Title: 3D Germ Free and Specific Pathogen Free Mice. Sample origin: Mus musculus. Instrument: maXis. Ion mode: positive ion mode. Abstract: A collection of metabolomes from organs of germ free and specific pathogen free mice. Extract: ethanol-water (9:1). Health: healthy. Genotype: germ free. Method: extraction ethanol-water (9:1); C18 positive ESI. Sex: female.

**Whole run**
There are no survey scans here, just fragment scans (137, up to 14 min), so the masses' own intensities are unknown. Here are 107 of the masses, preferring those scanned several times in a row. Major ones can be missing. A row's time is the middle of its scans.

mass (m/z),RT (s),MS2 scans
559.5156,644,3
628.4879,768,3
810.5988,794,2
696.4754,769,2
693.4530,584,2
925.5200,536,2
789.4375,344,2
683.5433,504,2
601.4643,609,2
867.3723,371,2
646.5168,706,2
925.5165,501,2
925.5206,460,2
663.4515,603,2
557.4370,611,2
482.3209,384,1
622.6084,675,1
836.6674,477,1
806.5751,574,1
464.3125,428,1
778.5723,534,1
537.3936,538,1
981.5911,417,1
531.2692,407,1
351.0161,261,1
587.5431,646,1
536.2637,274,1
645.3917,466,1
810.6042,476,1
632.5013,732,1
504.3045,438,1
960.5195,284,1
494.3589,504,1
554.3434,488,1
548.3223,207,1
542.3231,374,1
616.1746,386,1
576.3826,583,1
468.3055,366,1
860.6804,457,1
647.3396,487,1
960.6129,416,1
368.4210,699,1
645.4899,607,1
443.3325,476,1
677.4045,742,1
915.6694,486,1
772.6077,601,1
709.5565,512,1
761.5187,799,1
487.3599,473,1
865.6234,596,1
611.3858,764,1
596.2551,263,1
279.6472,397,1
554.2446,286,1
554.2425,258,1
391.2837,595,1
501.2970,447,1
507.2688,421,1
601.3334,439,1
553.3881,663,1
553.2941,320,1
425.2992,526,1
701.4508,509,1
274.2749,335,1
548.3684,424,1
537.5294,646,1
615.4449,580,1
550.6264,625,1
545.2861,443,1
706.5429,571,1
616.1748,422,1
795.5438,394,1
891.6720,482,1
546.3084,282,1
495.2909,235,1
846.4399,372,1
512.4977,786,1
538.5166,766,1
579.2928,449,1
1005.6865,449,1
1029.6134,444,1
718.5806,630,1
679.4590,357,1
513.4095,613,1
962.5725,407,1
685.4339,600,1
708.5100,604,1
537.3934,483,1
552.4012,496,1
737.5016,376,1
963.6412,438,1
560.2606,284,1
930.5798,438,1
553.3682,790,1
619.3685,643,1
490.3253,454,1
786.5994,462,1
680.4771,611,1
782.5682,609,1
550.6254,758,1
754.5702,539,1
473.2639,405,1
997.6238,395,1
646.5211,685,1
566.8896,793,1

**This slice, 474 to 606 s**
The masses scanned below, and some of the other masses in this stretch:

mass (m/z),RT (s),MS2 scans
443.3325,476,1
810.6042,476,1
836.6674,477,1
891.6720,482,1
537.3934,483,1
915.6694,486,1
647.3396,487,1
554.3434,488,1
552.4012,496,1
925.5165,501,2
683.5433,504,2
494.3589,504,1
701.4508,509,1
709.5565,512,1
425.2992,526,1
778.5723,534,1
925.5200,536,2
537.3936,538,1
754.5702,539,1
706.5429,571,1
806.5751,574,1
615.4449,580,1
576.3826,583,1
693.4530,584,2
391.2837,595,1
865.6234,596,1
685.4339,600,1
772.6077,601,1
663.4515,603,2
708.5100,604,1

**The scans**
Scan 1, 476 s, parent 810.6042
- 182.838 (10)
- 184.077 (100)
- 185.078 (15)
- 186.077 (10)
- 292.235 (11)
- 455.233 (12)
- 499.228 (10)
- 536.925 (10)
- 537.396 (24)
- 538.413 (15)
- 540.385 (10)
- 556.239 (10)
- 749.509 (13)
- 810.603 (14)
The ion is C46H85NO8P+. This scan alone may not settle the call.

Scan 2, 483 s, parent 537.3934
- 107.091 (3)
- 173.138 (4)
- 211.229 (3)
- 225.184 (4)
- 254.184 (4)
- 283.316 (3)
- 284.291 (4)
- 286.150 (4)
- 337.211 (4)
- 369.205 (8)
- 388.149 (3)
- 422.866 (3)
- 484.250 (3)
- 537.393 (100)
Tentative composition C35H53O4+.

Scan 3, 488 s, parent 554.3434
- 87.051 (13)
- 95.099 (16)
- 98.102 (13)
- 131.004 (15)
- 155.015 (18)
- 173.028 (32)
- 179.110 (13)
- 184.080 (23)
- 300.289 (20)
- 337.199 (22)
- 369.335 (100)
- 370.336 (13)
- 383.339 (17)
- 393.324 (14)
Tentative composition C26H53NO9P+.

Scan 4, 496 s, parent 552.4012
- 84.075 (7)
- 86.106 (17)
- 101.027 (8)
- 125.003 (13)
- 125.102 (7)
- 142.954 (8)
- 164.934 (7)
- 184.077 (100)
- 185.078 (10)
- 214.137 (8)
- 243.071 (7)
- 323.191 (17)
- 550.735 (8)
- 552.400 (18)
The ion is C28H59NO7P+.

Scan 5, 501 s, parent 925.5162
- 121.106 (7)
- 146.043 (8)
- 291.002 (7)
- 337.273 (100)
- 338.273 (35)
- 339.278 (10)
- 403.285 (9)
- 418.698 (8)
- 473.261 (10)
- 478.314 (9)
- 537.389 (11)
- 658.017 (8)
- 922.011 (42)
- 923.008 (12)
Likely CCCCCC=CCC=CCCCCCCCC(=O)OCC(O)COP(=O)(O)OCC(O)COP(=O)(O)OCC(O)COC(=O)CCCCCCCC=CCC=CCCCCC or a close isomer (C45H82O15P2, [M+H]+). This scan alone may not settle the call. (p = 0.70).
Annotated peaks: 291.002 C6H13O9P2+; 337.273 C21H37O3+; 403.285 C25H39O4+; 537.389 C28H58O7P+
Ranked candidates for C45H82O15P2 [M+H]+: CCCCCC=CCC=CCCCCCCCC(=O)OCC(O)COP(=O)(O)OCC(O)COP(=O)(O)OCC(O)COC(=O)CCCCCCCC=CCC=CCCCCC: 0.26; CCC=CC=CC=CCCCCCCCCCC(=O)OCC(O)COP(=O)(O)OCC(O)COP(=O)(O)OCC(O)COC(=O)CCCCCCCCCC=CCCCCCC: 0.04; CCC=CCC=CCC=CCCCCCCCC(=O)OCC(O)COP(=O)(O)OCC(O)COP(=O)(O)OCC(O)COC(=O)CCCCCCCC=CCCCCCCCC: 0.03; CCC=CCC=CCC=CCCCCCCCC(=O)OCC(O)COP(=O)(O)OCC(O)COP(=O)(O)OCC(O)COC(=O)CCCCCCCCCC=CCCCCCC: 0.03; CCCCCC=CCC=CCC=CCCCCC(=O)OCC(O)COP(=O)(O)OCC(O)COP(=O)(O)OCC(O)COC(=O)CCCCCCCCCC=CCCCCCC: 0.03; none of these: 0.61

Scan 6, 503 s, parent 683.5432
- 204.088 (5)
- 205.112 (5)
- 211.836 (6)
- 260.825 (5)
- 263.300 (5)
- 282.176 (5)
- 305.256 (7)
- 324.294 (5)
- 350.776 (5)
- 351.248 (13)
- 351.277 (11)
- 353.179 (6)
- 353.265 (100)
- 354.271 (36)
The ion is C38H76NaO8+. This scan alone may not settle the call. (p = 0.93).
Annotated peaks: 351.248 C19H36NaO4+; 353.265 C19H38NaO4+

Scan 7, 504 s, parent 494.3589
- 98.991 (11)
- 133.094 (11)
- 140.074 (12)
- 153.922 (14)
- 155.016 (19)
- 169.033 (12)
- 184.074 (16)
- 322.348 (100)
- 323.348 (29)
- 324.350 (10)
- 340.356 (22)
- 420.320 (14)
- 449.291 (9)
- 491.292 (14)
Tentative composition C25H53NO6P+. (p = 0.84).
Annotated peaks: 184.074 C5H15NO4P+; 322.348 C22H44N+; 340.356 C22H46NO+

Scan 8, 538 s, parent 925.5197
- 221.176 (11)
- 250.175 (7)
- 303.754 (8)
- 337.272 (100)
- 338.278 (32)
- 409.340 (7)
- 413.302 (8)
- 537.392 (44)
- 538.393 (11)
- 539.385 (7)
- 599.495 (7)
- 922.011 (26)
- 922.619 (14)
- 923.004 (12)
Likely CCCCCC=CCC=CCCCCCCCC(=O)OCC(O)COP(=O)(O)OCC(O)COP(=O)(O)OCC(O)COC(=O)CCCCCCCC=CCC=CCCCCC or a close isomer (C45H82O15P2, [M+H]+). (p = 0.75). Likely class: Glycerophospholipids.
Annotated peaks: 221.176 C11H25O4+; 337.272 C21H37O3+; 537.392 C28H58O7P+; 539.385 C31H56O5P+
Ranked candidates for C45H82O15P2 [M+H]+: CCCCCC=CCC=CCCCCCCCC(=O)OCC(O)COP(=O)(O)OCC(O)COP(=O)(O)OCC(O)COC(=O)CCCCCCCC=CCC=CCCCCC: 0.43; DLCL 36:4, CCCCCC=CC=CCCCCCCCCC(=O)OCC(O)COP(=O)(O)OCC(O)COP(=O)(O)OCC(O)COC(=O)CCCCCCCCC=CC=CCCCCC: 0.05; CCC=CCC=CCC=CCCCCCCCC(=O)OCC(O)COP(=O)(O)OCC(O)COP(=O)(O)OCC(O)COC(=O)CCCCCCCC=CCCCCCCCC: 0.04; CCC=CCC=CCC=CCCCCCCCC(=O)OCC(O)COP(=O)(O)OCC(O)COP(=O)(O)OCC(O)COC(=O)CCCCCCCCCC=CCCCCCC: 0.03; none of these: 0.45

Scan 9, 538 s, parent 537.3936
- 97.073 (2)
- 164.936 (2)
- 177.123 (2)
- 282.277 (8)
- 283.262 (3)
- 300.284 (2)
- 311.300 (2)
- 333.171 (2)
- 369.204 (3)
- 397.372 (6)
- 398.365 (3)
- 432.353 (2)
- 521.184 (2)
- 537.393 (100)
Tentative composition C35H53O4+. This scan alone may not settle the call.

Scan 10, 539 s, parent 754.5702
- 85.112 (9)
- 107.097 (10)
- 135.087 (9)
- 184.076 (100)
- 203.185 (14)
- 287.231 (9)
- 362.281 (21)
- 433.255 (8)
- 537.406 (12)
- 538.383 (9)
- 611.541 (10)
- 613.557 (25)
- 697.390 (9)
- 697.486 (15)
Tentative composition C43H81NO7P+. This scan alone may not settle the call. (p = 0.71).
Annotated peaks: 184.076 C12H10NO+; 362.281 C19H41NO3P+; 537.406 C32H58O4P+; 538.383 C27H57NO7P+; 611.541 C41H71O3+; 613.557 C41H73O3+

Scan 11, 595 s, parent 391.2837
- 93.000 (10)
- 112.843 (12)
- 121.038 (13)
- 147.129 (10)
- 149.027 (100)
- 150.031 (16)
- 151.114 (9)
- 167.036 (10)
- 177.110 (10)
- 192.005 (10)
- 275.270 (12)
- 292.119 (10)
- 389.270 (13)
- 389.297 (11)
The ion is C24H39O4+. Much of the strong signal is not assigned to this ion.

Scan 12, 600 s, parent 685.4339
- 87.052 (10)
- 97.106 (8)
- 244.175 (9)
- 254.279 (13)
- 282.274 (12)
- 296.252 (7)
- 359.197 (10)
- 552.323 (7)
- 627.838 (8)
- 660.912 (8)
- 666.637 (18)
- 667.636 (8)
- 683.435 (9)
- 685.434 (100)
The ion is C42H63NaO4P+. This ion alone may not settle the call.

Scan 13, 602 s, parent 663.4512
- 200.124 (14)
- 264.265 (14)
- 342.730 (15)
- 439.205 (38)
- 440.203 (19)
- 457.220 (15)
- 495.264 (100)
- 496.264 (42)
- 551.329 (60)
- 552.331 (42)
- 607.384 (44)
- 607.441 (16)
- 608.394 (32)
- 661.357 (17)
Likely Tris(2,4-di-tert-butylphenyl)phosphate, CC(C)(C)c1ccc(OP(=O)(Oc2ccc(C(C)(C)C)cc2C(C)(C)C)Oc2ccc(C(C)(C)C)cc2C(C)(C)C)c(C(C)(C)C)c1 or a close isomer (C42H63O4P, [M+H]+).

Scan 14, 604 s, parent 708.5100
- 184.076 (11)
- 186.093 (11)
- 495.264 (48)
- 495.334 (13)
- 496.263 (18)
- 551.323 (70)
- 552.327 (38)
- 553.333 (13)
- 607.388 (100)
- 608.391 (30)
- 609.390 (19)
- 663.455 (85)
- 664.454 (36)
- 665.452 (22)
Tentative composition C49H67NNaO+. This scan alone may not settle the call.

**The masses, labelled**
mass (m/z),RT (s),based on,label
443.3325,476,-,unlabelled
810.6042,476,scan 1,probably C46H85NO8P+
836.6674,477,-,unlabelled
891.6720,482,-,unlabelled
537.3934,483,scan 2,tentatively C35H53O4+
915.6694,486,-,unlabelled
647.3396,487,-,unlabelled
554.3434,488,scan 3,tentatively C26H53NO9P+
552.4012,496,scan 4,probably C28H59NO7P+
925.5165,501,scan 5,"likely CCCCCC=CCC=CCCCCCCCC(=O)OCC(O)COP(=O)(O)OCC(O)COP(=O)(O)OCC(O)COC(=O)CCCCCCCC=CCC=CCCCCC or an isomer, C45H82O15P2 [M+H]+"
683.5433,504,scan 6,probably C38H76NaO8+
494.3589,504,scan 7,tentatively C25H53NO6P+
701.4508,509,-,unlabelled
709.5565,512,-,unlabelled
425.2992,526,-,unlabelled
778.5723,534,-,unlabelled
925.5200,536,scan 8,"likely CCCCCC=CCC=CCCCCCCCC(=O)OCC(O)COP(=O)(O)OCC(O)COP(=O)(O)OCC(O)COC(=O)CCCCCCCC=CCC=CCCCCC or an isomer, C45H82O15P2 [M+H]+"
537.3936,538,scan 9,tentatively C35H53O4+
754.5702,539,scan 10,tentatively C43H81NO7P+
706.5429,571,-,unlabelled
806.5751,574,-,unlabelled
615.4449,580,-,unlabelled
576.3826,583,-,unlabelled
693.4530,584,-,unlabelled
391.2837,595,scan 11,probably C24H39O4+ (the spectrum may be mixed)
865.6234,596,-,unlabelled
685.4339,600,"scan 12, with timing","probably [M+Na]+ of the molecule that gives 663.4515 (likely Tris(2,4-di-tert-butylphenyl)phosphate or an isomer), usually a lab contaminant"
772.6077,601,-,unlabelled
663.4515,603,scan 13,"likely Tris(2,4-di-tert-butylphenyl)phosphate or an isomer, C42H63O4P [M+H]+, usually a lab contaminant"
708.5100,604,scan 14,tentatively C49H67NNaO+

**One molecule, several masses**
- At 603 s, 2 masses probably come from one molecule, likely Tris(2,4-di-tert-butylphenyl)phosphate or an isomer (C42H63O4P), usually a lab contaminant: 663.4515 [M+H]+ and 685.4339 [M+Na]+.